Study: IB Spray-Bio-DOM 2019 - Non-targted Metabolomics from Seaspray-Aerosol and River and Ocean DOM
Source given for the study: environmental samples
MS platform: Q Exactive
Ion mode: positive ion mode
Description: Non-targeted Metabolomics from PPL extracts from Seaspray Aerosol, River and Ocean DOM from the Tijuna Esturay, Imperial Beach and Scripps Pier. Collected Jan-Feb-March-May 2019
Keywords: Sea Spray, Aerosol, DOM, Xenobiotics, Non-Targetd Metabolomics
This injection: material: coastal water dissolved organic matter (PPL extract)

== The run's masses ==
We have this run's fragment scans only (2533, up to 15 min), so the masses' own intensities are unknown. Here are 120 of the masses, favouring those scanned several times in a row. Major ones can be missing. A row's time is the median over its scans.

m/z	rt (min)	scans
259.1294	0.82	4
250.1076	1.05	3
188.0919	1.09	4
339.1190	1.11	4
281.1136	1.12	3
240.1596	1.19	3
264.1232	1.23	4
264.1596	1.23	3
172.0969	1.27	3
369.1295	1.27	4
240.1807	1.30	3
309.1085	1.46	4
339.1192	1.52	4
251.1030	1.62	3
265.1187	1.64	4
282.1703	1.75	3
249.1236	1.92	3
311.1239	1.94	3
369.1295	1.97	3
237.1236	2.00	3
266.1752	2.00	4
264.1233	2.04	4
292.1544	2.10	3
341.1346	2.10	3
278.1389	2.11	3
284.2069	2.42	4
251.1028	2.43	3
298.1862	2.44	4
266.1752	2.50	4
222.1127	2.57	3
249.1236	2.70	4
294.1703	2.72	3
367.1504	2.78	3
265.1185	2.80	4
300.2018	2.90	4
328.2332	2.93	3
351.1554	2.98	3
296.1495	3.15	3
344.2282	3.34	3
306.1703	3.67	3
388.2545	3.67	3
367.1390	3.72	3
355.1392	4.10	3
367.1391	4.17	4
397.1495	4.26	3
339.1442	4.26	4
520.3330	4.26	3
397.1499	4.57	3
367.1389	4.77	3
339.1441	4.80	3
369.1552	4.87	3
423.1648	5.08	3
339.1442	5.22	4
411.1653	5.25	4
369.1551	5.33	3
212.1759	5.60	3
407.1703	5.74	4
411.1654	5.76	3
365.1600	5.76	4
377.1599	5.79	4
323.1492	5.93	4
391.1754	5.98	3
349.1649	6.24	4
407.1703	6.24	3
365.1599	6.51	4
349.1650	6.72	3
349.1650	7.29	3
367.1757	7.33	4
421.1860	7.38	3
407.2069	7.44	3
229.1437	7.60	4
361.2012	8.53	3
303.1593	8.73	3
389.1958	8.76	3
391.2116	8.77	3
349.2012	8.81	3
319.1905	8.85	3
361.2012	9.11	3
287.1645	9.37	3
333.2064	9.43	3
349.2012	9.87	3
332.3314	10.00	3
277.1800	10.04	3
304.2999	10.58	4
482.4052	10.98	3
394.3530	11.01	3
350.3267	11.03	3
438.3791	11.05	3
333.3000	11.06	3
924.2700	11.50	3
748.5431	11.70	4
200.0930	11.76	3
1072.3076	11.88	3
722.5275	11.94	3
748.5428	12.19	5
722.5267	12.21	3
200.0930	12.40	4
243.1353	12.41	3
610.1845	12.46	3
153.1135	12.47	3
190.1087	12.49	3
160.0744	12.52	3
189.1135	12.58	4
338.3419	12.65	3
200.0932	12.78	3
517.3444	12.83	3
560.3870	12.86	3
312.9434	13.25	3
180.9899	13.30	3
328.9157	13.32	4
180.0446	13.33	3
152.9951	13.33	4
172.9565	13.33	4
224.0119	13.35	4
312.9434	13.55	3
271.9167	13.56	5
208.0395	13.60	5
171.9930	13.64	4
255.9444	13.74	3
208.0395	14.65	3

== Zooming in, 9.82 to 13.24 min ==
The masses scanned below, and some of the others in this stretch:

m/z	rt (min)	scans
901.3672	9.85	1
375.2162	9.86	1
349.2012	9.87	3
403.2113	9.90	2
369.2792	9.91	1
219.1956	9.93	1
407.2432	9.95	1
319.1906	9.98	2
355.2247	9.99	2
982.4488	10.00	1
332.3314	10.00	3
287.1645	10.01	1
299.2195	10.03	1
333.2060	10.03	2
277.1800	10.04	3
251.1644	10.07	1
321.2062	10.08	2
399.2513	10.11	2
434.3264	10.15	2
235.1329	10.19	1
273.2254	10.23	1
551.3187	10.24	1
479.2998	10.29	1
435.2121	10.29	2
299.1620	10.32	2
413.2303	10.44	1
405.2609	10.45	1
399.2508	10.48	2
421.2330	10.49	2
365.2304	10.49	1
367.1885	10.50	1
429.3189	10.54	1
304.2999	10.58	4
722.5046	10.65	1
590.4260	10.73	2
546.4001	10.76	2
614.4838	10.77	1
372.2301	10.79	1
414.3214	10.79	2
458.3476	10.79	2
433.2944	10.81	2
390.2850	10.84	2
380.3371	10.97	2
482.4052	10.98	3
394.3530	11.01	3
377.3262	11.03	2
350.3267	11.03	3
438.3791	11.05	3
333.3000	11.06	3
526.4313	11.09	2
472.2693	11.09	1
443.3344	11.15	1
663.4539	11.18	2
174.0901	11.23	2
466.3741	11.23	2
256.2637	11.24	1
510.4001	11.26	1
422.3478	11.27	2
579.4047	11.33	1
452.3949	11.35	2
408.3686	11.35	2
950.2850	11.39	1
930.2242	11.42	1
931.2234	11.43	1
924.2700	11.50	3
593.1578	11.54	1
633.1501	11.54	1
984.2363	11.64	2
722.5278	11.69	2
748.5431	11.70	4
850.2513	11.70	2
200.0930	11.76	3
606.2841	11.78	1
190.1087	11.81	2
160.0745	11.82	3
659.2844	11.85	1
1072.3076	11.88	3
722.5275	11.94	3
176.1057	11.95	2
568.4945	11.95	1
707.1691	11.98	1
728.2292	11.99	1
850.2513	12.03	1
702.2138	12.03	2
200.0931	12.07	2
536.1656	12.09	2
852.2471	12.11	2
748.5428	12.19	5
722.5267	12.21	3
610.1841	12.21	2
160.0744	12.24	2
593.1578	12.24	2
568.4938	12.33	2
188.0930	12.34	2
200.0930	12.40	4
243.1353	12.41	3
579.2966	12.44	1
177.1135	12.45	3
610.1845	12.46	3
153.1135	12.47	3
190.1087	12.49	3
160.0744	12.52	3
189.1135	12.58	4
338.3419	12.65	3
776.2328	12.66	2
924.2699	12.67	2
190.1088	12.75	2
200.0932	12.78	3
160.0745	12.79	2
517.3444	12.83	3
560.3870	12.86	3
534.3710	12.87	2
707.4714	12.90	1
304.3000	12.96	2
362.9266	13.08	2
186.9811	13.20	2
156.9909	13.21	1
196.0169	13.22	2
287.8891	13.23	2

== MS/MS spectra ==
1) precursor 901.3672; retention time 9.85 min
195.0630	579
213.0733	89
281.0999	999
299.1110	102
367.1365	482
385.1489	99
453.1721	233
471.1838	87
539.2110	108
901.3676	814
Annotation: [M+Na]+ of C40H62O21, probably CC(O)CC(=O)OC(C)CC(=O)OC(C)CC(=O)OC(C)CC(=O)OC(C)CC(=O)OC(C)CC(=O)OC(C)CC(=O)OC(C)CC(=O)OC(C)CC(=O)OC(C)CC(=O)O. Estimated probability 0.77. Likely class: Carboxylic acids and derivatives.
Peak formulas, by exact mass: 901.3676 C40H62NaO21+ (precursor); 471.1838 C20H32NaO11+; 453.1721 C20H30NaO10+; 385.1489 C18H25O9+; 367.1365 C16H24NaO8+; 299.1110 C12H20NaO7+; 281.0999 C12H18NaO6+; 213.0733 C8H14NaO5+; 195.0630 C8H12NaO4+
Ranked candidates for C40H62O21 [M+Na]+: CC(O)CC(=O)OC(C)CC(=O)OC(C)CC(=O)OC(C)CC(=O)OC(C)CC(=O)OC(C)CC(=O)OC(C)CC(=O)OC(C)CC(=O)OC(C)CC(=O)OC(C)CC(=O)O: 77%; none of these: 23%

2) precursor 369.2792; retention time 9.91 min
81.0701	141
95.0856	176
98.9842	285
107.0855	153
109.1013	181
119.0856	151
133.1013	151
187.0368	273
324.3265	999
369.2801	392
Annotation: Ion formula C25H37O2+; adduct and structure open. Estimated probability 0.99.
Peak formulas, by exact mass: 369.2801 C25H37O2+ (precursor); 133.1013 C10H13+; 119.0856 C9H11+; 109.1013 C8H13+; 107.0855 C8H11+; 95.0856 C7H11+; 81.0701 C6H9+

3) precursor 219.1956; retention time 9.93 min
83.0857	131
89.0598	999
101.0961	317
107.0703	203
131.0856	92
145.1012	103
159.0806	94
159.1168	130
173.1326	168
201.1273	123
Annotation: [M+H]+ of C12H26O3; a weak lead is 1-[2-(2-butoxyethoxy)ethoxy]butane, CCCCOCCOCCOCCCC or something close to it. Estimated probability 0.50. Likely class: Organooxygen compounds.
Peak formulas, by exact mass: 107.0703 C4H11O3+; 101.0961 C6H13O+; 83.0857 C6H11+

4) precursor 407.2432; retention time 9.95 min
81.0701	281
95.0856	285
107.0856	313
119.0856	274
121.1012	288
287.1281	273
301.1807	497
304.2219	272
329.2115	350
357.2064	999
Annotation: Likely formula C23H34O6 ([M+H]+, ion C23H35O6+). Estimated probability 0.88.
Peak formulas, by exact mass: 357.2064 C22H29O4+; 329.2115 C21H29O3+ (C2H6O3 lost); 301.1807 C19H25O3+; 121.1012 C9H13+; 119.0856 C9H11+; 107.0856 C8H11+; 95.0856 C7H11+; 81.0701 C6H9+

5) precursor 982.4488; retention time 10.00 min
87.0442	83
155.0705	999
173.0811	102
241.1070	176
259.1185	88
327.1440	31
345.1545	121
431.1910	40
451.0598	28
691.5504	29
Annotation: Likely formula C44H68O23 ([M+NH4]+, ion C44H72NO23+). Estimated probability 0.86.
Peak formulas, by exact mass: 345.1545 C16H25O8+; 259.1185 C12H19O6+; 241.1070 C12H17O5+; 173.0811 C8H13O4+; 155.0705 C8H11O3+; 87.0442 C4H7O2+
Ranked candidates for C44H68O23 [M+NH4]+: CC(O)CC(=O)OC(C)CC(=O)OC(C)CC(=O)OC(C)CC(=O)OC(C)CC(=O)OC(C)CC(=O)OC(C)CC(=O)OC(C)CC(=O)OC(C)CC(=O)OC(C)CC(=O)OC(C)CC(=O)O (in silico): 20%; none of these: 80%

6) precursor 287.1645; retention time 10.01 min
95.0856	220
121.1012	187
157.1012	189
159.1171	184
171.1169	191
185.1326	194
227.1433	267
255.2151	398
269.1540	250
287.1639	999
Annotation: Ion formula C18H23O3+; adduct and structure open. Estimated probability 1.00.
Peak formulas, by exact mass: 287.1639 C18H23O3+ (precursor); 269.1540 C18H21O2+ (H2O lost); 227.1433 C16H19O+ (C2H4O2 lost); 185.1326 C14H17+; 171.1169 C13H15+; 159.1171 C12H15+; 157.1012 C12H13+; 121.1012 C9H13+; 95.0856 C7H11+

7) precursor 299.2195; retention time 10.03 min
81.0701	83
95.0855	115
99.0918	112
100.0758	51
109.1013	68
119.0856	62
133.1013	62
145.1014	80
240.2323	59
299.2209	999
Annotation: Ion formula C15H32NaO4+; adduct and structure open. Another ion of the same compound would help confirm this.

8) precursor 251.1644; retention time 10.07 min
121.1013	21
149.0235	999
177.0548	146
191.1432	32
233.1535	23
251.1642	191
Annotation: Likely formula C15H22O3 ([M+H]+, ion C15H23O3+). Some main peaks are unassigned, so the spectrum may be mixed.

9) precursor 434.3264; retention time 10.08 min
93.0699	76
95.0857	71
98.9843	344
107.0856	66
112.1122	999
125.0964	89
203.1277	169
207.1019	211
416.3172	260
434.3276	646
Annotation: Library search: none. No confident formula. Precursor loses H2O to 416.3172. By mass alone: 125.0964 C8H13O+, 112.1122 C7H14N+, 107.0856 C8H11+, 95.0857 C7H11+, 93.0699 C7H9+.

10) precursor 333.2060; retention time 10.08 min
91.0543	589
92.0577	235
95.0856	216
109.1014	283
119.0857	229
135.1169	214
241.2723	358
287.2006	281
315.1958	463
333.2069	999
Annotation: Likely formula C20H28O4 ([M+H]+, ion C20H29O4+). Estimated probability 0.83.
Peak formulas, by exact mass: 333.2069 C20H29O4+ (precursor); 315.1958 C20H27O3+ (H2O lost); 287.2006 C19H27O2+ (CH2O2 lost); 135.1169 C10H15+; 119.0857 C9H11+; 109.1014 C8H13+; 95.0856 C7H11+; 91.0543 C7H7+

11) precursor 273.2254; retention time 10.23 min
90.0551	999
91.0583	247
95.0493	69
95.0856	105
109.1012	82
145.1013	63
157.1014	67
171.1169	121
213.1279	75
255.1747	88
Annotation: [M+H]+ of C15H29NO3; a weak lead is 2-(dodecanoylamino)propanoic acid, CCCCCCCCCCCC(=O)NC(C)C(=O)O or something close to it. What was isolated is the M+1 isotope of that ion. Estimated probability 0.55.

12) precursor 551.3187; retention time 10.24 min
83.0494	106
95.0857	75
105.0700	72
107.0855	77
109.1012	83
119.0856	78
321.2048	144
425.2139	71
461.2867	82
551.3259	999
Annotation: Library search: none. No confident formula. By mass alone: 119.0856 C9H11+, 109.1012 C8H13+, 107.0855 C8H11+, 105.0700 C8H9+, 95.0857 C7H11+, 83.0494 C5H7O+.

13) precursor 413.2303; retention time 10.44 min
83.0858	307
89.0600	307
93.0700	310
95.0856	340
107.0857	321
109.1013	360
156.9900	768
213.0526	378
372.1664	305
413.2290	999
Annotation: Tentative composition C18H38O8P+. Estimated probability 0.53.
Peak formulas, by exact mass: 413.2290 C18H38O8P+ (precursor); 213.0526 C6H14O6P+; 156.9900 C2H6O6P+; 109.1013 C8H13+; 107.0857 C8H11+; 95.0856 C7H11+; 93.0700 C7H9+; 89.0600 C4H9O2+; 83.0858 C6H11+

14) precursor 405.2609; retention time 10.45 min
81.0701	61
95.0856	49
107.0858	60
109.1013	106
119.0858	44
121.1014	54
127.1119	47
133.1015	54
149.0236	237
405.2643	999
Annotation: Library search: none. Candidate ion formulas, none certain: C22H38NaO5+ 0.08. By mass alone: 133.1015 C10H13+, 127.1119 C8H15O+, 121.1014 C9H13+, 119.0858 C9H11+, 109.1013 C8H13+, 107.0858 C8H11+, 95.0856 C7H11+, 81.0701 C6H9+.

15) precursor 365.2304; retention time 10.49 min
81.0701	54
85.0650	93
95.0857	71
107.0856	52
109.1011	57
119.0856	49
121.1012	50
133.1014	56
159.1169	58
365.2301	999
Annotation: Likely formula C19H34O5 ([M+Na]+, ion C19H34NaO5+). Another ion of the same compound would help confirm this. Estimated probability 0.80.
Peak formulas, by exact mass: 365.2301 C19H34NaO5+ (precursor); 159.1169 C12H15+; 133.1014 C10H13+; 121.1012 C9H13+; 119.0856 C9H11+; 109.1011 C8H13+; 107.0856 C8H11+; 95.0857 C7H11+; 85.0650 C5H9O+; 81.0701 C6H9+

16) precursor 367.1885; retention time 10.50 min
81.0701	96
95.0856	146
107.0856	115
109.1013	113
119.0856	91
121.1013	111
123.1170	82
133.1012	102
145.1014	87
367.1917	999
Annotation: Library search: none. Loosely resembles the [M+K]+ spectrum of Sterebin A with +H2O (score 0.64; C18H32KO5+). Candidate ion formulas, none certain: C16H32O7P+ 0.30. By mass alone: 145.1014 C11H13+, 133.1012 C10H13+, 123.1170 C9H15+, 121.1013 C9H13+, 119.0856 C9H11+, 109.1013 C8H13+, 107.0856 C8H11+, 95.0856 C7H11+, 81.0701 C6H9+.

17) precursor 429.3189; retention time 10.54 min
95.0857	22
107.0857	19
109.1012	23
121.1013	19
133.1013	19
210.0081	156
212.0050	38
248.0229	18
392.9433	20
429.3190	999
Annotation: Ion formula C22H46NaO6+; adduct and structure open. Another ion of the same compound would help confirm this.

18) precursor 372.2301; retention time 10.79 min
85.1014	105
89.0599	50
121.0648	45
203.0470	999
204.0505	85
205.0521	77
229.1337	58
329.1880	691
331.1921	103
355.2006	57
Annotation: Tentative composition C19H35NO4P+. Another ion of the same compound would help confirm this. Estimated probability 0.66.
Peak formulas, by exact mass: 329.1880 C17H30O4P+ (C2H5N lost); 203.0470 C8H12O4P+; 121.0648 C8H9O+; 85.1014 C6H13+

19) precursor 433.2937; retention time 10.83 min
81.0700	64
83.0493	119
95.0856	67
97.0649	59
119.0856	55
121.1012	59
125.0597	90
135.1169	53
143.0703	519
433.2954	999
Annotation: Ion formula C26H41O5+; adduct and structure open. This scan alone may not settle the call. Estimated probability 0.90.
Peak formulas, by exact mass: 433.2954 C26H41O5+ (precursor); 143.0703 C7H11O3+; 135.1169 C10H15+; 125.0597 C7H9O2+; 121.1012 C9H13+; 119.0856 C9H11+; 97.0649 C6H9O+; 95.0856 C7H11+; 83.0493 C5H7O+; 81.0700 C6H9+

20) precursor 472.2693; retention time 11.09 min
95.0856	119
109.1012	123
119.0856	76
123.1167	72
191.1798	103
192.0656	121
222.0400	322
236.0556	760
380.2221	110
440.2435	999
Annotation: Likely formula C27H37NO6 ([M+H]+, ion C27H38NO6+). Estimated probability 0.87.
Peak formulas, by exact mass: 440.2435 C26H34NO5+ (CH4O lost); 380.2221 C24H30NO3+ (C3H8O3 lost); 236.0556 C11H10NO5+; 222.0400 C10H8NO5+; 192.0656 C10H10NO3+; 191.1798 C14H23+; 123.1167 C9H15+; 119.0856 C9H11+; 109.1012 C8H13+; 95.0856 C7H11+

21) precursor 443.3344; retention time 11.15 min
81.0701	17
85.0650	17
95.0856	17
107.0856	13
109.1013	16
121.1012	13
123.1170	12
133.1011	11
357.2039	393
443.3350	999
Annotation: Tentative composition C23H48NaO6+. Another ion of the same compound would help confirm this.

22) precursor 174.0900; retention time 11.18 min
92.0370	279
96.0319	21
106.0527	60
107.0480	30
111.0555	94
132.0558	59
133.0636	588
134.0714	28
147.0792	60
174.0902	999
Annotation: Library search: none. No confident formula. Precursor loses HCN to 147.0792. By mass alone: 132.0558 C7H6N3+.

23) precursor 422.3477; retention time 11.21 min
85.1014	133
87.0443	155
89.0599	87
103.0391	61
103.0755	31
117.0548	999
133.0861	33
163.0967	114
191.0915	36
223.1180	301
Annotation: [M+NH4]+ of C22H44O6; a weak lead is methyl 2-[2-[2-(2-tridecoxyethoxy)ethoxy]ethoxy]acetate, CCCCCCCCCCCCCOCCOCCOCCOCC(=O)OC or something close to it. Estimated probability 0.62. Likely class: Carboxylic acids and derivatives.
Peak formulas, by exact mass: 223.1180 C9H19O6+; 163.0967 C7H15O4+; 117.0548 C5H9O3+; 103.0391 C4H7O3+; 87.0443 C4H7O2+; 85.1014 C6H13+

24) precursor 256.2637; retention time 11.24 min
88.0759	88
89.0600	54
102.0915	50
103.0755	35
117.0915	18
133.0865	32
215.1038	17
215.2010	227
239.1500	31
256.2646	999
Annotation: Tentative composition C16H34NO+.

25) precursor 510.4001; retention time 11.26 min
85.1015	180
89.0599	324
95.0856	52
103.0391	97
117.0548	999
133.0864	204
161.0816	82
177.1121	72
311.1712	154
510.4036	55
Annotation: [M+NH4]+ of C26H52O8; a weak lead is CCCCCCCCCCCCCOCCOCCOCCOCCOCCOCC(=O)OC or something close to it. Estimated probability 0.50. Likely class: Carboxylic acids and derivatives.
Peak formulas, by exact mass: 510.4036 C26H56NO8+ (precursor); 311.1712 C13H27O8+; 177.1121 C8H17O4+; 161.0816 C7H13O4+; 133.0864 C6H13O3+; 117.0548 C5H9O3+; 103.0391 C4H7O3+; 95.0856 C7H11+; 89.0599 C4H9O2+; 85.1015 C6H13+

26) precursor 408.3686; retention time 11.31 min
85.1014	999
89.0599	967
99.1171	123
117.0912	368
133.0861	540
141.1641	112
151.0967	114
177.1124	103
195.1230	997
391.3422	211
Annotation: Likely formula C22H46O5 ([M+NH4]+, ion C22H50NO5+). Estimated probability 0.98. Likely class: Organooxygen compounds.
Peak formulas, by exact mass: 391.3422 C22H47O5+ (NH3 lost); 195.1230 C8H19O5+; 151.0967 C6H15O4+; 141.1641 C10H21+; 117.0912 C6H13O2+; 99.1171 C7H15+; 85.1014 C6H13+
Ranked candidates for C22H46O5 [M+NH4]+: CCCCCCCCCCOCC(C)OCC(C)OCC(C)OCC(C)O: 25%; 2-[2-[2-(2-tetradecoxyethoxy)ethoxy]ethoxy]ethanol, CCCCCCCCCCCCCCOCCOCCOCCOCCO: 14%; 1-[2-[2-[2-(2-butoxyethoxy)ethoxy]ethoxy]ethoxy]decane, CCCCCCCCCCOCCOCCOCCOCCOCCCC: 10%; none of these: 51%

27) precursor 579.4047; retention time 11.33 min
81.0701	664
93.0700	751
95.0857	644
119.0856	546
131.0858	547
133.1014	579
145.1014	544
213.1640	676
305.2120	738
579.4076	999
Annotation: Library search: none. Candidate ion formulas, none certain: C37H55O5+ 0.87. Assuming C37H55O5+: fragment formulas: 305.2120 C19H29O3+, 213.1640 C16H21+, 145.1014 C11H13+, 133.1014 C10H13+, 131.0858 C10H11+, 119.0856 C9H11+, 95.0857 C7H11+, 93.0700 C7H9+, 81.0701 C6H9+.

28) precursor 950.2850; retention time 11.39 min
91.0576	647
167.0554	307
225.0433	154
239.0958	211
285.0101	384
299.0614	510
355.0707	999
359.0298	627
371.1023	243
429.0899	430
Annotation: Reads as siloxane background ion. Estimated probability 0.95.

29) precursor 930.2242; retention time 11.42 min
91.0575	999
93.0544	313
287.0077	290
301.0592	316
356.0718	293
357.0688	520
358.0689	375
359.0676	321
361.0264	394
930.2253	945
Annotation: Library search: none. No confident formula. By mass alone: 93.0544 C3H9O3+.

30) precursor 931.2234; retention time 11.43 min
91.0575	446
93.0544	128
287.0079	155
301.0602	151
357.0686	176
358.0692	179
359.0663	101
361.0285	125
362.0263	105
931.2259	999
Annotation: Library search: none. No confident formula. By mass alone: 93.0544 C3H9O3+.

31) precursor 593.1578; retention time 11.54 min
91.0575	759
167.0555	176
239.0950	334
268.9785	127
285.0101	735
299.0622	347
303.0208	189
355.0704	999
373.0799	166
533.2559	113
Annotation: Reads as siloxane background ion. Estimated probability 0.95.

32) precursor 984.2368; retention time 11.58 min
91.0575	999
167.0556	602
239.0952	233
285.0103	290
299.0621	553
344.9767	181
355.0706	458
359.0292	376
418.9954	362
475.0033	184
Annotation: Reads as siloxane background ion. Estimated probability 0.95.

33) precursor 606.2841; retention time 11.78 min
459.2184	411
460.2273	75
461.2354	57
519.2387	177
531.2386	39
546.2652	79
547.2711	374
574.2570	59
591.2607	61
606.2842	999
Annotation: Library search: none. No confident formula. Precursor loses CH4O to 574.2570, C6H10O4 to 460.2273.

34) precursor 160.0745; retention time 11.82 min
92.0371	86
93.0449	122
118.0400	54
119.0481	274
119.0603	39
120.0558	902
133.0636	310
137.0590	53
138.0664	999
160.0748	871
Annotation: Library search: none. No confident formula. Precursor loses HCN to 133.0636. By mass alone: 120.0558 C6H6N3+, 118.0400 C6H4N3+, 93.0449 C5H5N2+.

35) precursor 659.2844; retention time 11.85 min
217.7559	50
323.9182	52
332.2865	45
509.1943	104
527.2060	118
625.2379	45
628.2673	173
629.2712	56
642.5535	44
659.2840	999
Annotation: Ion formula C37H40N4NaO6+; adduct and structure open. Another ion of the same compound would help confirm this.

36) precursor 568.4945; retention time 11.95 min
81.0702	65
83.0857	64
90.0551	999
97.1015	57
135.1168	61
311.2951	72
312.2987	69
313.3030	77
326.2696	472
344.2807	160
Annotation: Likely formula C34H65NO5 ([M+H]+, ion C34H66NO5+). Estimated probability 0.99. Likely class: Carboxylic acids and derivatives.
Peak formulas, by exact mass: 344.2807 C19H38NO4+; 326.2696 C19H36NO3+; 311.2951 C20H39O2+; 135.1168 C10H15+; 97.1015 C7H13+; 90.0551 C3H8NO2+; 83.0857 C6H11+; 81.0702 C6H9+
Ranked candidates for C34H65NO5 [M+H]+: COC(=O)CNC(=O)CC(CCCCCCCCCCC(C)C)OC(=O)CCCCCCCCCCCC(C)C (in silico): 8%; CCCCCCCCCCCCCC(CC(=O)NCC(=O)OC)OC(=O)CCCCCCCCCCCC(C)C (in silico): 7%; none of these: 85%

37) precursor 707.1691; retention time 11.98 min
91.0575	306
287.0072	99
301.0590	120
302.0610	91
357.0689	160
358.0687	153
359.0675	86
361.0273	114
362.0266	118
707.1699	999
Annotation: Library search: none. Candidate ion formulas, none certain: C30H35N4O12S2+ 0.09.

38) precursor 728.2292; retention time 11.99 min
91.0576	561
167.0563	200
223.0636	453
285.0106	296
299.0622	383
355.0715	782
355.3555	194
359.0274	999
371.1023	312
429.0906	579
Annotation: Reads as siloxane background ion. Estimated probability 0.95.

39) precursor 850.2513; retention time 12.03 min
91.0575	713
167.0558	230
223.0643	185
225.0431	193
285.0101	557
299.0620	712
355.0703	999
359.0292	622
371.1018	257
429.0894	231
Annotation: Reads as siloxane background ion. Estimated probability 0.95.

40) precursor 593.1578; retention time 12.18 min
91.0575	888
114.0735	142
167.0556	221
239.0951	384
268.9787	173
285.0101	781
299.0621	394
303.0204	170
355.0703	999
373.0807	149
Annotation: Reads as siloxane background ion. Estimated probability 0.95.

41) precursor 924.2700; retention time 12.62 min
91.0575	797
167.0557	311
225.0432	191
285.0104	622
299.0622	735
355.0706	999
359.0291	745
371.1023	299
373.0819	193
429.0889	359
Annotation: Reads as siloxane background ion. Estimated probability 0.95.

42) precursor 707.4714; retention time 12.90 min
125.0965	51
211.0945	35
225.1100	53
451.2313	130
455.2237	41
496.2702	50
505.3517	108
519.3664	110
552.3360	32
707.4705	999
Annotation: Tentative composition C38H68NaO10+.
Peak formulas, by exact mass: 707.4705 C38H68NaO10+ (precursor); 519.3664 C29H52NaO6+; 451.2313 C22H36NaO8+; 225.1100 C10H18NaO4+; 211.0945 C9H16NaO4+; 125.0965 C8H13O+

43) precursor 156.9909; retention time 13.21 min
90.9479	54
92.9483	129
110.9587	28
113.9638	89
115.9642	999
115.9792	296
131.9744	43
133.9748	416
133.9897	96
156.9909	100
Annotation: Reads as inorganic or metal-containing ion. Estimated probability 0.80.

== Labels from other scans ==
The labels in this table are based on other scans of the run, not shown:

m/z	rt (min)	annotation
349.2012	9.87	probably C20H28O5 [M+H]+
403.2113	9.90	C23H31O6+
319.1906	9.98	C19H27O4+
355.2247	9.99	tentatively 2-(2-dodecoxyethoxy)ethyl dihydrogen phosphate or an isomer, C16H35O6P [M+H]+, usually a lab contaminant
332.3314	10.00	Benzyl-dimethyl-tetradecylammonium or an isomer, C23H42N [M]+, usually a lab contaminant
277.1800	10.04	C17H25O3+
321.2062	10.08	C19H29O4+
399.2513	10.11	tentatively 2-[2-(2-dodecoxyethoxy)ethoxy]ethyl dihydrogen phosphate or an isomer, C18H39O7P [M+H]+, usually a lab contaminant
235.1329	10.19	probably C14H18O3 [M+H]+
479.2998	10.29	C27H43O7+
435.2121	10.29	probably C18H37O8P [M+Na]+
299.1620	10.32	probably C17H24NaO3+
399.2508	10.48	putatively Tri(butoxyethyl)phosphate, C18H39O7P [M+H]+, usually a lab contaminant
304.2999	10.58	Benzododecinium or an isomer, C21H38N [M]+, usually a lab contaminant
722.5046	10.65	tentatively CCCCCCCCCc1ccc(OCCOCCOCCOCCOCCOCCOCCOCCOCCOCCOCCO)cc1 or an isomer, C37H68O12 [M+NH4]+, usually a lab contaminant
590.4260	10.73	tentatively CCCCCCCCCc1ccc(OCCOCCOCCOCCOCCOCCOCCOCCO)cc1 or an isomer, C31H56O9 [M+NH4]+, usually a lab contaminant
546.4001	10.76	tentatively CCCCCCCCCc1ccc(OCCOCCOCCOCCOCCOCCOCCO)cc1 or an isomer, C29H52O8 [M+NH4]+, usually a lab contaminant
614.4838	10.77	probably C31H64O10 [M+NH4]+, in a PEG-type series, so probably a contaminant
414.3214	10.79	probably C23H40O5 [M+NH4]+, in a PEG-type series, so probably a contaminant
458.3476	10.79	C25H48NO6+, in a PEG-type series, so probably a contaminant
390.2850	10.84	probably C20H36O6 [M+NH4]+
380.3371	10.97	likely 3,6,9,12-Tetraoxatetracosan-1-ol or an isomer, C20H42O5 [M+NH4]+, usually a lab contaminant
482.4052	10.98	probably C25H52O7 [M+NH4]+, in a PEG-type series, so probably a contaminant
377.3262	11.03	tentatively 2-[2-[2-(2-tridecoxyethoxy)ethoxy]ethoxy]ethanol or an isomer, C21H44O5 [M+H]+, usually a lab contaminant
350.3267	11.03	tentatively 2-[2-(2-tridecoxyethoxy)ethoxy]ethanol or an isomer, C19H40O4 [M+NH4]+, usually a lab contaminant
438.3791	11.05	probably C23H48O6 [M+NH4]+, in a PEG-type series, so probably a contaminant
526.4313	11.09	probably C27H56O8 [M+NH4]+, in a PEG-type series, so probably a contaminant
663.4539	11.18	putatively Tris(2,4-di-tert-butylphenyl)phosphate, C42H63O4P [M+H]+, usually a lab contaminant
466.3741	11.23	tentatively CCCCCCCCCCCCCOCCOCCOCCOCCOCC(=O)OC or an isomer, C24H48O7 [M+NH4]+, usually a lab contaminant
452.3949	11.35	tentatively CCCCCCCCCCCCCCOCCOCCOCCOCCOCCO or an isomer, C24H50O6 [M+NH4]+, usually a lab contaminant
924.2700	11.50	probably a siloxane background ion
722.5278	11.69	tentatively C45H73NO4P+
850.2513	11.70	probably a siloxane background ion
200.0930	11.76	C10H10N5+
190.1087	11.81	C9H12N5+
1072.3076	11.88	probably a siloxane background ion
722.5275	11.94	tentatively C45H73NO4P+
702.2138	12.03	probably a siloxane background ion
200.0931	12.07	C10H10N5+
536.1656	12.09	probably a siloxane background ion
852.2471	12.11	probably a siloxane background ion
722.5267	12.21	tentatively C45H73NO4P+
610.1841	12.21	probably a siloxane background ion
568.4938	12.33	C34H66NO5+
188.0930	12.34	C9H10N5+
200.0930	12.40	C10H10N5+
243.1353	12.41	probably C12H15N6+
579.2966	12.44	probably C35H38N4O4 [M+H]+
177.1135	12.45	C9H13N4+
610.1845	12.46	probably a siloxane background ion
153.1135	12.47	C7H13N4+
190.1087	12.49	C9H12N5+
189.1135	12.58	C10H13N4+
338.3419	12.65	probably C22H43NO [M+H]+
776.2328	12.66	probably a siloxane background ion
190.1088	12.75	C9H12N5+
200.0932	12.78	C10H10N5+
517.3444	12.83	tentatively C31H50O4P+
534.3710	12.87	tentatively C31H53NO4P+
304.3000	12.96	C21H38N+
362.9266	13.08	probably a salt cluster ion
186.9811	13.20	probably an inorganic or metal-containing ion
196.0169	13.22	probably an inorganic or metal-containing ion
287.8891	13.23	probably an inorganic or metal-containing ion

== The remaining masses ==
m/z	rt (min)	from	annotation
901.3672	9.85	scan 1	likely CC(O)CC(=O)OC(C)CC(=O)OC(C)CC(=O)OC(C)CC(=O)OC(C)CC(=O)OC(C)CC(=O)OC(C)CC(=O)OC(C)CC(=O)OC(C)CC(=O)OC(C)CC(=O)O, C40H62O21 [M+Na]+
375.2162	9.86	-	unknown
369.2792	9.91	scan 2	C25H37O2+
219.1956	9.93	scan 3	tentatively 1-[2-(2-butoxyethoxy)ethoxy]butane or an isomer, C12H26O3 [M+H]+, usually a lab contaminant
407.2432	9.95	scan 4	probably C23H34O6 [M+H]+
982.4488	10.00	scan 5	probably C44H68O23 [M+NH4]+
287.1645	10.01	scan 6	C18H23O3+
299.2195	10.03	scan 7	probably C15H32NaO4+
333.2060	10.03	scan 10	probably C20H28O4 [M+H]+
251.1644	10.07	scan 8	probably C15H22O3 [M+H]+ (the spectrum may be mixed)
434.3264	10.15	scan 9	unknown
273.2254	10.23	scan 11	perhaps an isotope peak of C15H30NO3+
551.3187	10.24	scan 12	unknown
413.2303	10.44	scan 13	tentatively C18H38O8P+
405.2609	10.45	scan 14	unknown
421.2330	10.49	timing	probably [M+Na]+ of the molecule that gives 399.2508 (putatively Tri(butoxyethyl)phosphate), usually a lab contaminant
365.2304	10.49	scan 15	probably C19H34O5 [M+Na]+
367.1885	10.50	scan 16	unknown
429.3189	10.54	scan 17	probably C22H46NaO6+
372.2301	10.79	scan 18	tentatively C19H35NO4P+
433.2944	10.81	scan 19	probably C26H41O5+
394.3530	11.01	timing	probably [M+NH4]+ of the molecule that gives 377.3262 (C21H44O5), usually a lab contaminant
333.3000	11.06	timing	probably [M+H]+ of the molecule that gives 350.3267 (tentatively 2-[2-(2-tridecoxyethoxy)ethoxy]ethanol or an isomer), usually a lab contaminant
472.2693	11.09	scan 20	probably C27H37NO6 [M+H]+
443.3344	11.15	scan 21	tentatively C23H48NaO6+
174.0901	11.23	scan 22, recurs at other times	unknown (perhaps background, or a peak's tail)
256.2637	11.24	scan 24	tentatively C16H34NO+
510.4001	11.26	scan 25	tentatively CCCCCCCCCCCCCOCCOCCOCCOCCOCCOCC(=O)OC or an isomer, C26H52O8 [M+NH4]+, usually a lab contaminant
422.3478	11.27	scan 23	tentatively methyl 2-[2-[2-(2-tridecoxyethoxy)ethoxy]ethoxy]acetate or an isomer, C22H44O6 [M+NH4]+, usually a lab contaminant
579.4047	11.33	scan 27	unknown
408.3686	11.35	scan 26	probably C22H46O5 [M+NH4]+, in a PEG-type series, so probably a contaminant
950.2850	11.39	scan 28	probably a siloxane background ion
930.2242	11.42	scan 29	unknown
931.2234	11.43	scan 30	unknown
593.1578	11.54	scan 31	probably a siloxane background ion
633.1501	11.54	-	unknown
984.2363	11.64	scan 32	probably a siloxane background ion
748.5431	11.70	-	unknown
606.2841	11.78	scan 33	unknown
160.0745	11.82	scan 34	unknown
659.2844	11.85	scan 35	probably C37H40N4NaO6+
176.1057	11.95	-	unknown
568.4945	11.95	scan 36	probably C34H65NO5 [M+H]+
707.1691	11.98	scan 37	unknown
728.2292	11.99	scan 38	probably a siloxane background ion
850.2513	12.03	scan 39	probably a siloxane background ion
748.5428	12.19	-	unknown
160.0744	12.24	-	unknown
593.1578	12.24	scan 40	probably a siloxane background ion
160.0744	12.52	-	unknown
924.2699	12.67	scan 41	probably a siloxane background ion
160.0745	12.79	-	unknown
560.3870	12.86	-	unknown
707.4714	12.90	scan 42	tentatively C38H68NaO10+
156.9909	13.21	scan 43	probably an inorganic or metal-containing ion

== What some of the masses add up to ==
- At 10.48 min, 2 masses probably come from one molecule, putatively Tri(butoxyethyl)phosphate (C18H39O7P), usually a lab contaminant: 399.2508 [M+H]+ and 421.2330 [M+Na]+.
- At 11.03 min, 2 masses probably come from one molecule, tentatively 2-[2-[2-(2-tridecoxyethoxy)ethoxy]ethoxy]ethanol or an isomer (C21H44O5), usually a lab contaminant: 377.3262 [M+H]+ and 394.3530 [M+NH4]+.
- At 11.03 min, 2 masses probably come from one molecule, tentatively 2-[2-(2-tridecoxyethoxy)ethoxy]ethanol or an isomer (C19H40O4), usually a lab contaminant: 350.3267 [M+NH4]+ and 333.3000 [M+H]+.